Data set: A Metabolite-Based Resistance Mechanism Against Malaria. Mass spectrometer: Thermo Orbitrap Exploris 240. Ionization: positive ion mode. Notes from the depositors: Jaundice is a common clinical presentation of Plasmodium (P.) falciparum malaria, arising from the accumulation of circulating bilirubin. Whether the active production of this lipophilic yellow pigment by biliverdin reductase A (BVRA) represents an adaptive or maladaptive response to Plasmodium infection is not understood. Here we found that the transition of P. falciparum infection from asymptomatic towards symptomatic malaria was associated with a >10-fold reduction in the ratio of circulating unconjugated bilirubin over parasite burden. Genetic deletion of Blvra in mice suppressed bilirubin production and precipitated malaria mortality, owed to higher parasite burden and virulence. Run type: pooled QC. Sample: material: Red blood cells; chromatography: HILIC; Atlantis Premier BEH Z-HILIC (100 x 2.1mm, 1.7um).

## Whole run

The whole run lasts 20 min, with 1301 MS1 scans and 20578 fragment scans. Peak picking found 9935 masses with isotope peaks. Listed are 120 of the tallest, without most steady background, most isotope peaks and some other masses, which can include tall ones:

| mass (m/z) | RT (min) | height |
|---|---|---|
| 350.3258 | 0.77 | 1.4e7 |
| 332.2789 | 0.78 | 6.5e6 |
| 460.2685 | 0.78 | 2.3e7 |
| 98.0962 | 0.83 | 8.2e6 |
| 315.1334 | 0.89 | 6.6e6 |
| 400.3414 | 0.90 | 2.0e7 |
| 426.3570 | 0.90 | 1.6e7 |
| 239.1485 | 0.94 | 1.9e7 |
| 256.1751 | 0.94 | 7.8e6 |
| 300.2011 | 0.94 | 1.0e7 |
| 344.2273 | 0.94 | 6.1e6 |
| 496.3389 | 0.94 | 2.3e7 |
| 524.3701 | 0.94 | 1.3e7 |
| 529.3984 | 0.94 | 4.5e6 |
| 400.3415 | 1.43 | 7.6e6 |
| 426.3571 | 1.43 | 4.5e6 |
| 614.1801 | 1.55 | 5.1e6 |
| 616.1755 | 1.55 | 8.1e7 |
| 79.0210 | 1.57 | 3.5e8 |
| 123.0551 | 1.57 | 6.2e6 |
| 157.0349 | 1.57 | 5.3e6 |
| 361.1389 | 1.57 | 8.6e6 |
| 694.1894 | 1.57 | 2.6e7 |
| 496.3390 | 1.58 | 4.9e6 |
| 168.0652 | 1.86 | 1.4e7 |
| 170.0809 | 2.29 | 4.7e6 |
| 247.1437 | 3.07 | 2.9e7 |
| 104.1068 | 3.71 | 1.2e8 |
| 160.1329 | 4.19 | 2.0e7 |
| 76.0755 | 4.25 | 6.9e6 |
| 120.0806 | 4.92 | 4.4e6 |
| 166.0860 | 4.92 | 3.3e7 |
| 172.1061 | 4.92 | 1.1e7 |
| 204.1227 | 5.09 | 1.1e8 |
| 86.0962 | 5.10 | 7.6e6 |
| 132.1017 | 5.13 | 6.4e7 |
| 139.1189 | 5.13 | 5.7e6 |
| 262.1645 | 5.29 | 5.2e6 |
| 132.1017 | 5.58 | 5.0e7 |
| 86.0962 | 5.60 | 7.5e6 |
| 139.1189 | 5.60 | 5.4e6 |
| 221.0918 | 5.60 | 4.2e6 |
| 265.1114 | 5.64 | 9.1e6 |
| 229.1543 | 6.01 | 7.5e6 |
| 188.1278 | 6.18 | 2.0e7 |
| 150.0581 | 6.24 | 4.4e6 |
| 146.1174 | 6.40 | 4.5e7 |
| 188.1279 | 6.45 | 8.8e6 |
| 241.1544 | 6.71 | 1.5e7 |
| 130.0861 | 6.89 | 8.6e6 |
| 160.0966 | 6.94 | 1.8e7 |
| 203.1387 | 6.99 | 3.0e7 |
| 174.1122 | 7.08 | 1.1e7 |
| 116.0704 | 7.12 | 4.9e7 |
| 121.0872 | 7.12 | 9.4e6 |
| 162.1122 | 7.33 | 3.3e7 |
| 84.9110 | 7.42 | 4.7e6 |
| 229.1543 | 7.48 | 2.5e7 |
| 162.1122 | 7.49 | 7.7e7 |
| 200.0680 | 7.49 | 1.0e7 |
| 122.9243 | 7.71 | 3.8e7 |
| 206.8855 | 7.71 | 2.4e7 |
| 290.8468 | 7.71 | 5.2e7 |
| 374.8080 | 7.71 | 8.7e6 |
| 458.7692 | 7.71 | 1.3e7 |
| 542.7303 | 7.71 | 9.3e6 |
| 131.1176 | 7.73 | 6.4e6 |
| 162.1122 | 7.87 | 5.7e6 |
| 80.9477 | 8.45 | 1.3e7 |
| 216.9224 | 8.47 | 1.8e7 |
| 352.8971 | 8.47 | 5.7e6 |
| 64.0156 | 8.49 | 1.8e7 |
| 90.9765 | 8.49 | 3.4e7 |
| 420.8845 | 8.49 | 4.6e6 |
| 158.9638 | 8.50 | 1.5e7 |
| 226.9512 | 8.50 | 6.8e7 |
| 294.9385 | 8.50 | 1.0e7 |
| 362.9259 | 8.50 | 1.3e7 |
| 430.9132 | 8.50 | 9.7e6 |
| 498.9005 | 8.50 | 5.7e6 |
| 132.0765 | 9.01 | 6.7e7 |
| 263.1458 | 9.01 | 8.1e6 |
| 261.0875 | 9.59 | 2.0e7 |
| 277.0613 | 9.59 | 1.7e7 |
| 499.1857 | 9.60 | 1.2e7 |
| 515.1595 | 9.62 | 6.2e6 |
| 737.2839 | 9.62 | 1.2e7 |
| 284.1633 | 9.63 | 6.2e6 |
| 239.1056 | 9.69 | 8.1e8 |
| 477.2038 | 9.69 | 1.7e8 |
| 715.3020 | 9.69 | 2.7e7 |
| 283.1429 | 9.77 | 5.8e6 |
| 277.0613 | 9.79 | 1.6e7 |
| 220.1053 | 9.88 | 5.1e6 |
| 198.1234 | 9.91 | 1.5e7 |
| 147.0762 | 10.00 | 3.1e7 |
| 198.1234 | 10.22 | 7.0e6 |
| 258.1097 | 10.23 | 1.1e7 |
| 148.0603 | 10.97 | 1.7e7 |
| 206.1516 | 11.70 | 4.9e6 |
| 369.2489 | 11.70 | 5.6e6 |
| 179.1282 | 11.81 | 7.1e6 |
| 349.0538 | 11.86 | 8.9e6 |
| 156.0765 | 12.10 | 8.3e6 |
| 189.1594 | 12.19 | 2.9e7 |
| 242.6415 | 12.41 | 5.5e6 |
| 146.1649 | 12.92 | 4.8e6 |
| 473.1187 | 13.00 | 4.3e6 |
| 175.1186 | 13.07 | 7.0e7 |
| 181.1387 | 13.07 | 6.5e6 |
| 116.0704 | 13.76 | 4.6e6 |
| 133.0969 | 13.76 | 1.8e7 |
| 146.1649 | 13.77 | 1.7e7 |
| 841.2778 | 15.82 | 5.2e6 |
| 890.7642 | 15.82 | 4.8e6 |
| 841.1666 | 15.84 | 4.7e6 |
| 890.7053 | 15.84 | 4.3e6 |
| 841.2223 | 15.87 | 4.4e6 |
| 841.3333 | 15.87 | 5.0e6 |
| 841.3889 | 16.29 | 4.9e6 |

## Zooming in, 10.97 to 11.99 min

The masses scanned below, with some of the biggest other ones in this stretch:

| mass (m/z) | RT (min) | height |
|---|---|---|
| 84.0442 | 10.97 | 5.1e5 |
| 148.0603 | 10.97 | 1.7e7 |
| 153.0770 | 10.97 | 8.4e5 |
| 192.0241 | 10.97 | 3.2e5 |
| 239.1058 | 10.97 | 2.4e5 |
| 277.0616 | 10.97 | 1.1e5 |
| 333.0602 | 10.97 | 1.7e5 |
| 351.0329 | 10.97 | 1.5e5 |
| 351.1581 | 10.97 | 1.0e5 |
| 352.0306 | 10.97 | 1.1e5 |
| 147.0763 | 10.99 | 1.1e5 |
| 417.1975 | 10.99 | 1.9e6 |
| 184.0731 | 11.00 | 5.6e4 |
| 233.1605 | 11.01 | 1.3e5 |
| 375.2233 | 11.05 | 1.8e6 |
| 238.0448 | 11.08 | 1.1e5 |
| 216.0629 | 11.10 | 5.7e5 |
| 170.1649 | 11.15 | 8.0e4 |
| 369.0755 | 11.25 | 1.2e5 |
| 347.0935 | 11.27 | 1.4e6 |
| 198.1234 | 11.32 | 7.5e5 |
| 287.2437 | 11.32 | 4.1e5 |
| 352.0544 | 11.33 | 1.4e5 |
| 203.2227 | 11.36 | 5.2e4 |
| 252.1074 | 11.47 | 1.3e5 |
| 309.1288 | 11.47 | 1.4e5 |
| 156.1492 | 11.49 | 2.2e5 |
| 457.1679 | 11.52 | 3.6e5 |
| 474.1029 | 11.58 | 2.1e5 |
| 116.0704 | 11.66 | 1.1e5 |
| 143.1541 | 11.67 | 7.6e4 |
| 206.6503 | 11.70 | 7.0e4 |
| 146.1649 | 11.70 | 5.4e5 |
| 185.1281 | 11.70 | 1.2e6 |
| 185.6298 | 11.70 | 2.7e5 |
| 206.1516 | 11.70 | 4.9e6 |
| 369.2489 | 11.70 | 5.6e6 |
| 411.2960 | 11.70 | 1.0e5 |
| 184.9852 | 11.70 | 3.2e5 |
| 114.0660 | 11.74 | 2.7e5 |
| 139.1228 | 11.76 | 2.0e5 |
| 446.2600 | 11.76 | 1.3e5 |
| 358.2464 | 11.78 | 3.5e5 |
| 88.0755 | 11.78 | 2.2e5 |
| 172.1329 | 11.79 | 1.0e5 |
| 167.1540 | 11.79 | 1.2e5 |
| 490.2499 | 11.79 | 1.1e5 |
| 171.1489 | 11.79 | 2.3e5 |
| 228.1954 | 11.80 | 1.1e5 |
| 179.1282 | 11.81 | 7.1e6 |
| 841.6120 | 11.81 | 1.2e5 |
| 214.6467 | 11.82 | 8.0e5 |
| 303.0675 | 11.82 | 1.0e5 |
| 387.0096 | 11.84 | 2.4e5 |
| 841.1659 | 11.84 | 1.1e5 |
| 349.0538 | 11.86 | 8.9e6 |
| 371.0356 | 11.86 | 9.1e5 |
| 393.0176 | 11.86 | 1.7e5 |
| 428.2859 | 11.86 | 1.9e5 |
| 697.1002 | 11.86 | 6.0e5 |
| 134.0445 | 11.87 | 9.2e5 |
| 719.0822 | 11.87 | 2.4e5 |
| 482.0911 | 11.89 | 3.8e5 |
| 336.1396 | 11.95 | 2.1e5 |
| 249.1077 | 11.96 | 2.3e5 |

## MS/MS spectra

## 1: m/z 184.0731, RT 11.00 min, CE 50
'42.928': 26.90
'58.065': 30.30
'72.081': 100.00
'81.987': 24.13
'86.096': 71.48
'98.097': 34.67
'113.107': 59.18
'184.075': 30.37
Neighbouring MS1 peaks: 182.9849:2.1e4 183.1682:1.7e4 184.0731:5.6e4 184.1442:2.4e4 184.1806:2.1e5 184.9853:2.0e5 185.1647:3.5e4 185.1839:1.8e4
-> Ion formula probably C5H15NO4P+. Estimated probability 0.68. Class: Organic phosphoric acids and derivatives. The spectrum may be mixed.
Peaks: m/z 58.065 C3H8N+ (loss of C2H7O4P); m/z 72.081 C4H10N+ (loss of CH5O4P); m/z 86.096 C5H12N+ (loss of H3PO4); m/z 184.075 precursor

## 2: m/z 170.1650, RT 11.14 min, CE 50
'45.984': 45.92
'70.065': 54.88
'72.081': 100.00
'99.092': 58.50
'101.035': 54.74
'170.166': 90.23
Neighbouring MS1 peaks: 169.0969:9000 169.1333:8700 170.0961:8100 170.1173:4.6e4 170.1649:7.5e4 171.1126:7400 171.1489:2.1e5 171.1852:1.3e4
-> Likely formula C9H19N3 ([M+H]+, ion C9H20N3+). Estimated probability 0.78.
Peaks: m/z 70.065 C4H8N+ (loss of C5H12N2); m/z 72.081 C4H10N+ (loss of C5H10N2); m/z 99.092 C5H11N2+ (loss of C4H9N); m/z 170.166 precursor
Structure candidates for C9H20N3 [M]+, most likely first: 1,3,5-triethyl-2,4-dihydro-1,3,5-triazin-1-ium, CCN1C=[N+](CC)CN(CC)C1, p=0.10; other, p=0.90

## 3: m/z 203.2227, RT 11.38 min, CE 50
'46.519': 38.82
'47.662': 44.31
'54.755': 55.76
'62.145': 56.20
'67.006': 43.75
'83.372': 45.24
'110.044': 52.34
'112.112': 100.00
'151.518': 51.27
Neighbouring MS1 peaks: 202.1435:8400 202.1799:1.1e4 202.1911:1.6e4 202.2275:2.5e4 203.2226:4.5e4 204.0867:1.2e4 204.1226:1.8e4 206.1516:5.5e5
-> Ion formula probably C10H27N4+. Some main peaks are unassigned, so the spectrum may be mixed.

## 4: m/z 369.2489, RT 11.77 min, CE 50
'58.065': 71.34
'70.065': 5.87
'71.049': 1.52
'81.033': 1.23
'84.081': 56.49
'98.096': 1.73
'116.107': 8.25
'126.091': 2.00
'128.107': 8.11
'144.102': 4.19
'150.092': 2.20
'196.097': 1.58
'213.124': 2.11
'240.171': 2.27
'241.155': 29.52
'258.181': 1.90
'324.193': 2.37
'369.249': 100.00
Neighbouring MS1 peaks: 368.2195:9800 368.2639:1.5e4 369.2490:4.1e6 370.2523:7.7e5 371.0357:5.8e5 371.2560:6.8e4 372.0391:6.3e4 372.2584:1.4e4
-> Ion formula probably C18H33N4O4+. Estimated probability 0.77.
Peaks: m/z 58.065 C3H8N+; m/z 70.065 C4H8N+; m/z 84.081 C5H10N+; m/z 116.107 C6H14NO+; m/z 128.107 C7H14NO+; m/z 144.102 C7H14NO2+; m/z 241.155 C12H21N2O3+ (loss of C6H12N2O); m/z 369.249 precursor

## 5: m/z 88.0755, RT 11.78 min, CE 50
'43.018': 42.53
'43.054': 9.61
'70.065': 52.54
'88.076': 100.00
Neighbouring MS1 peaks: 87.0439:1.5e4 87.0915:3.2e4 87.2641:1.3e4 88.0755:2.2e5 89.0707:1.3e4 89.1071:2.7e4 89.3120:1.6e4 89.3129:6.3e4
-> Likely formula C4H9NO ([M+H]+, ion C4H10NO+). Estimated probability 0.93.
Peaks: m/z 43.018 C2H3O+ (loss of C2H7N); m/z 43.054 C3H7+ (loss of CH3NO); m/z 70.065 C4H8N+ (loss of H2O); m/z 88.076 precursor
Structure candidates for C4H9NO [M+H]+, most likely first: 3-aminobutan-2-one, CC(=O)C(C)N, p=0.19; other, p=0.81

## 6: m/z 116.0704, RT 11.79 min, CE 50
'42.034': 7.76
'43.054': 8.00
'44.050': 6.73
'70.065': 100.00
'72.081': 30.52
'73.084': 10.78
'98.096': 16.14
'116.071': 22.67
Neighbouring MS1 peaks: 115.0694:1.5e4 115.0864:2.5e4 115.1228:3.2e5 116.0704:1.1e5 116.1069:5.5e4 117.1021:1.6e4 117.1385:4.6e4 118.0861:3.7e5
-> C5H9NO2, seen as [M+H]+; assigned to Proline, O=C(O)C1CCCN1. Estimated probability 0.93. Class: Carboxylic acids and derivatives.
Peaks: m/z 42.034 C2H4N+ (loss of C3H6O2); m/z 43.054 C3H7+ (loss of C2H3NO2); m/z 44.050 C2H6N+ (loss of C3H4O2); m/z 70.065 C4H8N+ pyrrolinium (proline/pyrrolidine immonium); m/z 72.081 C4H10N+ (loss of CO2); m/z 116.071 precursor
Structure candidates for C5H9NO2 [M+H]+, most likely first: Proline, O=C(O)C1CCCN1, p=0.93; other, p=0.07

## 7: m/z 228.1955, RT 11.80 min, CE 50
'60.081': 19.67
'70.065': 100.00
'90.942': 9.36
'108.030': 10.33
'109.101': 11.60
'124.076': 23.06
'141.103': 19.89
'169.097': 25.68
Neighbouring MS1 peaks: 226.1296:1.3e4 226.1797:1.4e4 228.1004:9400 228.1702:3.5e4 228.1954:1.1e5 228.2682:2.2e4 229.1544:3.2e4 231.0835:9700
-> Composition C13H26NO2+; not identified further. Estimated probability 0.98.
Peaks: m/z 60.081 C3H10N+ (loss of C10H16O2); m/z 70.065 C4H8N+ (loss of C9H18O2); m/z 109.101 C8H13+ (loss of C5H13NO2); m/z 124.076 C7H10NO+

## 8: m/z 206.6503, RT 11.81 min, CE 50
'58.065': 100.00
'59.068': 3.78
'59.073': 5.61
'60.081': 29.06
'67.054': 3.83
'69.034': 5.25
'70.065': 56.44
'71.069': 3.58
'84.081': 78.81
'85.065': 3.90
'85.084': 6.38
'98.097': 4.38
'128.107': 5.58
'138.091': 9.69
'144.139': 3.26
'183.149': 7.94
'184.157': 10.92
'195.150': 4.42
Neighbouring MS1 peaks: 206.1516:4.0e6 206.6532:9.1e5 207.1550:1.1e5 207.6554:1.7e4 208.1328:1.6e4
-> Not annotated. The spectrum may be mixed.

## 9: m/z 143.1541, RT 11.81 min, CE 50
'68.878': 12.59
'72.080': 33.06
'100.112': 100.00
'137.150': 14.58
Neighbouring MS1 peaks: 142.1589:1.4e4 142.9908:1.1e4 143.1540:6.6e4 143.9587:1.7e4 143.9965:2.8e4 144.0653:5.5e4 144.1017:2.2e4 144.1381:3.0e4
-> Likely formula C8H18N2 ([M+H]+, ion C8H19N2+). Estimated probability 0.90.
Peaks: m/z 72.080 C4H10N+ (loss of C4H9N); m/z 100.112 C6H14N+ (loss of C2H5N)

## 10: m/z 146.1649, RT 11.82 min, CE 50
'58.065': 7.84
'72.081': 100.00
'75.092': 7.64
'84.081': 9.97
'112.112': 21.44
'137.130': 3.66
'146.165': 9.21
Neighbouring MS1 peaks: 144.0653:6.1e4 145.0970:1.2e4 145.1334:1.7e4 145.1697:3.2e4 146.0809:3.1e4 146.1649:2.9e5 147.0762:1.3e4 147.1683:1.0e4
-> Likely formula C7H19N3 ([M+H]+, ion C7H20N3+). Estimated probability 0.99. Class: Organonitrogen compounds.
Peaks: m/z 58.065 C3H8N+ (loss of C4H12N2); m/z 72.081 C4H10N+ (loss of C3H10N2); m/z 75.092 C3H11N2+ (loss of C4H9N); m/z 146.165 precursor

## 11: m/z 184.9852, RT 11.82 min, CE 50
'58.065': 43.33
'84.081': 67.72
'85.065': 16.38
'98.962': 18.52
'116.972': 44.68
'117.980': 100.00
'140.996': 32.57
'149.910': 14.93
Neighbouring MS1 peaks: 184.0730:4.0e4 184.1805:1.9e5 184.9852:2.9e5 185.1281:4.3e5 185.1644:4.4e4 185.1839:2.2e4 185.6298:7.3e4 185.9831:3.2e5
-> Reads as inorganic or metal-containing ion. A better scan would help confirm this. Estimated probability 0.78. The spectrum may be mixed.

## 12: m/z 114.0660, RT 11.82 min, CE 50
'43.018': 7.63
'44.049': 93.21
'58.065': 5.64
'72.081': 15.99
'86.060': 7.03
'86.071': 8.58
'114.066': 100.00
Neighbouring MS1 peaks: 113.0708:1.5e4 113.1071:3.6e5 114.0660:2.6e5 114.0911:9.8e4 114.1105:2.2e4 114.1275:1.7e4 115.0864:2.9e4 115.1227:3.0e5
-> [M+H]+ of C4H7N3O, probably Creatinine, CN1CC(=O)NC1=N. Estimated probability 0.87. Class: Carboxylic acids and derivatives.
Peaks: m/z 43.018 C2H3O+ (loss of C2H5N3); m/z 44.049 C2H6N+ (loss of C2H2N2O); m/z 58.065 C3H8N+ (loss of CN2O); m/z 86.071 C3H8N3+ (loss of CO); m/z 114.066 precursor
Structure candidates for C4H7N3O [M+H]+, most likely first: Creatinine, CN1CC(=O)NC1=N, p=0.87; other, p=0.13

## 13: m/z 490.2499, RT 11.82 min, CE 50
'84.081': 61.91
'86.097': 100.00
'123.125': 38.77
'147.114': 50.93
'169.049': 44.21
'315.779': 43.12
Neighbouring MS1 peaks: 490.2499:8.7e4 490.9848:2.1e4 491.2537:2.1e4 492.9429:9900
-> Likely formula C20H35N5O9 ([M+H]+, ion C20H36N5O9+). Estimated probability 0.78.
Peaks: m/z 84.081 C5H10N+; m/z 86.097 C5H12N+; m/z 169.049 C8H9O4+

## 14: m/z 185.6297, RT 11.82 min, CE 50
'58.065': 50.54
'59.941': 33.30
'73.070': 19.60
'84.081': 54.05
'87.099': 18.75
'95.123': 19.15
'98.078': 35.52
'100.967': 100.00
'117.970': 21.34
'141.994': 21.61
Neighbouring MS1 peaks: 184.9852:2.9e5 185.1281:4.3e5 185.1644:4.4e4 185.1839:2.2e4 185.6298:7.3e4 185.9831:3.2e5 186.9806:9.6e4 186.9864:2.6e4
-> Unassigned. The spectrum may be mixed.

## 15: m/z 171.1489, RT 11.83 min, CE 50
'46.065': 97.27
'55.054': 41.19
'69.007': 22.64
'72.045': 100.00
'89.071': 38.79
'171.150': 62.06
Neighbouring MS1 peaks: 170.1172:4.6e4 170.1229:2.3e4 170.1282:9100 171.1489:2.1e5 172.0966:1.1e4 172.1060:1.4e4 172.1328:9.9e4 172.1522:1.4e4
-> Likely formula C9H18N2O ([M+H]+, ion C9H19N2O+). Estimated probability 0.99. Class: Organic carbonic acids and derivatives.
Peaks: m/z 46.065 C2H8N+ (loss of C7H11NO); m/z 55.054 C4H7+ (loss of C5H12N2O); m/z 72.045 C3H6NO+ (loss of C6H13N); m/z 89.071 C3H9N2O+ (loss of C6H10); m/z 171.150 precursor
Structure candidates for C9H18N2O [M+H]+, most likely first: 3-Cyclohexyl-1,1-dimethylurea, CN(C)C(=O)NC1CCCCC1, p=0.31; other, p=0.69

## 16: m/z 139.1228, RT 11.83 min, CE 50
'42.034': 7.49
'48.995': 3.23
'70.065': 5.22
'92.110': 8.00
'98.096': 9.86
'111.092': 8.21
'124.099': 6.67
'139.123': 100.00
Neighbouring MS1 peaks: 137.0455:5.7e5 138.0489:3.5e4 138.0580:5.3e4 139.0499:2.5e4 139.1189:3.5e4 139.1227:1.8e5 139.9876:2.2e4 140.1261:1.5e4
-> Composition C8H15N2+; not identified further. Estimated probability 1.00.
Peaks: m/z 42.034 C2H4N+ (loss of C6H11N); m/z 70.065 C4H8N+ (loss of C4H7N); m/z 98.096 C6H12N+ (loss of C2H3N); m/z 111.092 C6H11N2+ (loss of C2H4); m/z 139.123 precursor

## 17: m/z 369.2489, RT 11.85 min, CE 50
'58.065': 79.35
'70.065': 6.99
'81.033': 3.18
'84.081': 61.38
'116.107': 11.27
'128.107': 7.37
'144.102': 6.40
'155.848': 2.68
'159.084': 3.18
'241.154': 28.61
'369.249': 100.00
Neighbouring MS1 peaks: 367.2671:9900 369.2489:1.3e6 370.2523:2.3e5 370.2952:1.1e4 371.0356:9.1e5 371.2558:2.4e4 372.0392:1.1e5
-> Ion formula probably C18H33N4O4+. Estimated probability 0.77.
Peaks: m/z 58.065 C3H8N+; m/z 70.065 C4H8N+; m/z 81.033 C5H5O+; m/z 84.081 C5H10N+; m/z 116.107 C6H14NO+; m/z 128.107 C7H14NO+; m/z 144.102 C7H14NO2+; m/z 241.154 C12H21N2O3+ (loss of C6H12N2O); m/z 369.249 precursor

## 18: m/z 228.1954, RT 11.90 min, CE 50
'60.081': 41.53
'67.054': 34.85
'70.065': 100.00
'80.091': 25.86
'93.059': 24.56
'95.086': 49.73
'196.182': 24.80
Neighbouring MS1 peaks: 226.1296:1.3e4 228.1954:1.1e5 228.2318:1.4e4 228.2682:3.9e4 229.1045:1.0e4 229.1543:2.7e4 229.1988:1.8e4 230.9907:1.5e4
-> Composition C13H26NO2+; not identified further. Estimated probability 0.99.
Peaks: m/z 60.081 C3H10N+ (loss of C10H16O2); m/z 67.054 C5H7+ (loss of C8H19NO2); m/z 70.065 C4H8N+ (loss of C9H18O2); m/z 95.086 C7H11+ (loss of C6H15NO2)

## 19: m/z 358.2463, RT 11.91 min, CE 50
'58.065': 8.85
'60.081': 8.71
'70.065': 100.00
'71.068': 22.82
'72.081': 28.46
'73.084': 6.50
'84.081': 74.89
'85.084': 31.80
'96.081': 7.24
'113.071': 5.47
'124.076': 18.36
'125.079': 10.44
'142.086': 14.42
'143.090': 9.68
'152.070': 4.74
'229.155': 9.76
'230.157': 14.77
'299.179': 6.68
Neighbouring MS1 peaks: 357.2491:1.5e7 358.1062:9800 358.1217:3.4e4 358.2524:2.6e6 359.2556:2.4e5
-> Small ions: 142.086 C7H12NO2+, 124.076 C7H10NO+, 113.071 C5H9N2O+, 96.081 C6H10N+, 84.081 C5H10N+, 72.081 C4H10N+, 70.065 C4H8N+, 60.081 C3H10N+, 58.065 C3H8N+. The spectrum may be mixed.

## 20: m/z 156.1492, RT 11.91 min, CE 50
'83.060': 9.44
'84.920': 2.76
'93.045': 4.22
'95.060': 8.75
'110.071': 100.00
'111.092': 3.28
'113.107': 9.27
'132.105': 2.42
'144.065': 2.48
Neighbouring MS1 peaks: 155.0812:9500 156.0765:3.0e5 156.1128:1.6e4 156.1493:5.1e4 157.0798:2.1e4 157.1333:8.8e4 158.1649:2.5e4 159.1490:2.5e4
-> Composition C8H18N3+; not identified further. A better scan would help confirm this. Some main peaks are unassigned, so the spectrum may be mixed. The spectrum may be mixed.

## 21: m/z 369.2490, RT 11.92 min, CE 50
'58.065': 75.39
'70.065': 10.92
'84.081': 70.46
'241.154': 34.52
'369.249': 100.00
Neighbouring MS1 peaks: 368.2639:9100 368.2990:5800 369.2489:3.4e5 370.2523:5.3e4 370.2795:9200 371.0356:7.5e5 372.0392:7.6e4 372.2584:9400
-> Ion formula probably C18H33N4O4+. Estimated probability 0.77.
Peaks: m/z 58.065 C3H8N+; m/z 70.065 C4H8N+; m/z 84.081 C5H10N+; m/z 241.154 C12H21N2O3+ (loss of C6H12N2O); m/z 369.249 precursor

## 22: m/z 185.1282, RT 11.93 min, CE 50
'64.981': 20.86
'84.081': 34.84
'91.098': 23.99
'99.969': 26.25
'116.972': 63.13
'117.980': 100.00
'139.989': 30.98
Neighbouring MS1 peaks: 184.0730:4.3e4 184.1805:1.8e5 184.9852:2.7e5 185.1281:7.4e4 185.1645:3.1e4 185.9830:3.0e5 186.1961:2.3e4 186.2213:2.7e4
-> Composition C9H17N2O2+; not identified further. A better scan would help confirm this. Some main peaks are unassigned, so the spectrum may be mixed. The spectrum may be mixed.

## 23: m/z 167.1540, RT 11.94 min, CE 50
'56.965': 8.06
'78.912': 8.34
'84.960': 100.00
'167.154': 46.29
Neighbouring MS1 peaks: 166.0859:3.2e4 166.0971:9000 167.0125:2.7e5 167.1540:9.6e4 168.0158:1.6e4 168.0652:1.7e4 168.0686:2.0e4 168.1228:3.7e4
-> Ion formula probably C10H19N2+. Some main peaks are unassigned, so the spectrum may be mixed. The spectrum may be mixed.

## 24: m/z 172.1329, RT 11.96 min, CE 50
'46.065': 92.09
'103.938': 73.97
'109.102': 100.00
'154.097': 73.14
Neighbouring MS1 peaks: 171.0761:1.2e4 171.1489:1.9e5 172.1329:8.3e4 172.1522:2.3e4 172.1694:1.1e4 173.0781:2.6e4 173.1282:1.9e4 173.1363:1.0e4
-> Composition C9H18NO2+; not identified further.

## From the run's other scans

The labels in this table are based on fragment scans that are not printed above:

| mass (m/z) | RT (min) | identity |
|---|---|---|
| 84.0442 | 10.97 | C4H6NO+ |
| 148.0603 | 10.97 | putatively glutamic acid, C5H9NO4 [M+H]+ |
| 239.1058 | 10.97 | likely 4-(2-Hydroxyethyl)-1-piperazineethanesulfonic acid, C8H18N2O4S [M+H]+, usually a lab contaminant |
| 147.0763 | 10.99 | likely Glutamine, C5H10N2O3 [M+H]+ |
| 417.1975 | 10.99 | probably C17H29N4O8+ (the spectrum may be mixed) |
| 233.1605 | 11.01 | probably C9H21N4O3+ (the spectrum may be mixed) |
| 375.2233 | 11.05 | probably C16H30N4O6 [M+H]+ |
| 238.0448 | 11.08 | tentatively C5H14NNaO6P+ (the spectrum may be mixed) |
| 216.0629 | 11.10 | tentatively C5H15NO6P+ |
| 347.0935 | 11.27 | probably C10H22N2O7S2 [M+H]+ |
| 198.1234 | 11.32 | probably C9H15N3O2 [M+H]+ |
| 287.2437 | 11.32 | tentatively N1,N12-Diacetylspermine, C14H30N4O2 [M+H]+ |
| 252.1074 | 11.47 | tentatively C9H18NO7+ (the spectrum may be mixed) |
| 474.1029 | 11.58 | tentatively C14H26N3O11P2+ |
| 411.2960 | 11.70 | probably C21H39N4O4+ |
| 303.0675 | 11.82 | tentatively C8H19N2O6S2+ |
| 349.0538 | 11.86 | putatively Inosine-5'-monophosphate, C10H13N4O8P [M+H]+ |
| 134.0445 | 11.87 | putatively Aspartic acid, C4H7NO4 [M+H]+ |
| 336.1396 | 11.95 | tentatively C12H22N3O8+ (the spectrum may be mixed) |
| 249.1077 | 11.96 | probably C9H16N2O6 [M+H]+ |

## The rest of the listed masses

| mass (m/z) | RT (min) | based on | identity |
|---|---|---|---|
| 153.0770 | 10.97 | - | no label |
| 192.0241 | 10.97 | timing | probably [M+2Na-H]+ of the molecule that gives 148.0603 (putatively glutamic acid) |
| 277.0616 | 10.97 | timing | probably [M+K]+ of the molecule that gives 239.1058 (C8H18N2O4S), usually a lab contaminant |
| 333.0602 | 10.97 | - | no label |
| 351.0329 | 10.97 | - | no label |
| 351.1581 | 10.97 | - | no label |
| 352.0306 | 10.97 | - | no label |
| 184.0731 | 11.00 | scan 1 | tentatively C5H15NO4P+ (the spectrum may be mixed) |
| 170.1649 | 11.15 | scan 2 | probably C9H19N3 [M+H]+ |
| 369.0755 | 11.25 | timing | probably [M+Na]+ of the molecule that gives 347.0935 (C10H22N2O7S2) |
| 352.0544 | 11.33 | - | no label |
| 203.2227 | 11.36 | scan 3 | tentatively C10H27N4+ (the spectrum may be mixed) |
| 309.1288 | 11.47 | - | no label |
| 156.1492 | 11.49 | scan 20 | probably C8H18N3+ (the spectrum may be mixed) |
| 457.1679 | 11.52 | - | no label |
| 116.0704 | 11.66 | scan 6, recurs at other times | Proline, C5H9NO2 [M+H]+ (perhaps background, or a peak's tail) |
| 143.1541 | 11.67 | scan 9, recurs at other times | probably C8H18N2 [M+H]+ (perhaps background, or a peak's tail) |
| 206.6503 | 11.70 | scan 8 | no label |
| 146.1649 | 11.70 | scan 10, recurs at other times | probably C7H19N3 [M+H]+ (perhaps background, or a peak's tail) |
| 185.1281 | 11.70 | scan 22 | probably C9H17N2O2+ (the spectrum may be mixed) |
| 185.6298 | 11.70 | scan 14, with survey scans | probably an isotope peak of 185.1281 |
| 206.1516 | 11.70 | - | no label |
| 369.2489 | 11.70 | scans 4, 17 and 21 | tentatively C18H33N4O4+ |
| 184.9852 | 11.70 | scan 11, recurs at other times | probably an inorganic or metal-containing ion (perhaps background, or a peak's tail) |
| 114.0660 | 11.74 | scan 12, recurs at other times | likely Creatinine, C4H7N3O [M+H]+ (perhaps background, or a peak's tail) |
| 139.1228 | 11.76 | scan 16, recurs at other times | C8H15N2+ (perhaps background, or a peak's tail) |
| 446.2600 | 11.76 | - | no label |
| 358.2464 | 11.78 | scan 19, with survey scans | probably an isotope peak of 357.2490 |
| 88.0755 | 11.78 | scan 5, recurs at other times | probably C4H9NO [M+H]+ (perhaps background, or a peak's tail) |
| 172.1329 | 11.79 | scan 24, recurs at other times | probably C9H18NO2+ (perhaps background, or a peak's tail) |
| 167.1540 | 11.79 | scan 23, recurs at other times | tentatively C10H19N2+ (the spectrum may be mixed) (perhaps background, or a peak's tail) |
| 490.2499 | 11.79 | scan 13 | probably C20H35N5O9 [M+H]+ |
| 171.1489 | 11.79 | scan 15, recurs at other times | probably C9H18N2O [M+H]+ (perhaps background, or a peak's tail) |
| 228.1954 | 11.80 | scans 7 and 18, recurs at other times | C13H26NO2+ (perhaps background, or a peak's tail) |
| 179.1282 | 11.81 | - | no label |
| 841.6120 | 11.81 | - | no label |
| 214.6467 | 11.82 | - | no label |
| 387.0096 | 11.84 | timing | probably [M+K]+ of the molecule that gives 349.0538 (putatively Inosine-5'-monophosphate) |
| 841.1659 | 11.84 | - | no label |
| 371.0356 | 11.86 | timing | probably [M+Na]+ of the molecule that gives 349.0538 (putatively Inosine-5'-monophosphate) |
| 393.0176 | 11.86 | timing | probably [M+2Na-H]+ of the molecule that gives 349.0538 (putatively Inosine-5'-monophosphate) |
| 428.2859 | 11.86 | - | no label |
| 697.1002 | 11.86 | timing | probably [2M+H]+ of the molecule that gives 349.0538 (putatively Inosine-5'-monophosphate) |
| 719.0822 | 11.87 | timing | probably [2M+Na]+ of the molecule that gives 349.0538 (putatively Inosine-5'-monophosphate) |
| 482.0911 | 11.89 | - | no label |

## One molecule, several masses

- At 10.97 min, 2 masses probably come from one molecule, putatively glutamic acid (C5H9NO4): 148.0603 [M+H]+ and 192.0241 [M+2Na-H]+.
- At 10.97 min, 2 masses probably come from one molecule, likely 4-(2-Hydroxyethyl)-1-piperazineethanesulfonic acid (C8H18N2O4S), usually a lab contaminant: 239.1058 [M+H]+ and 277.0616 [M+K]+.
- At 11.27 min, 2 masses probably come from one molecule, C10H22N2O7S2: 347.0935 [M+H]+ and 369.0755 [M+Na]+.
- At 11.86 min, 6 masses probably come from one molecule, putatively Inosine-5'-monophosphate (C10H13N4O8P): 349.0538 [M+H]+, 371.0356 [M+Na]+, 387.0096 [M+K]+, 393.0176 [M+2Na-H]+, 697.1002 [2M+H]+ and 719.0822 [2M+Na]+.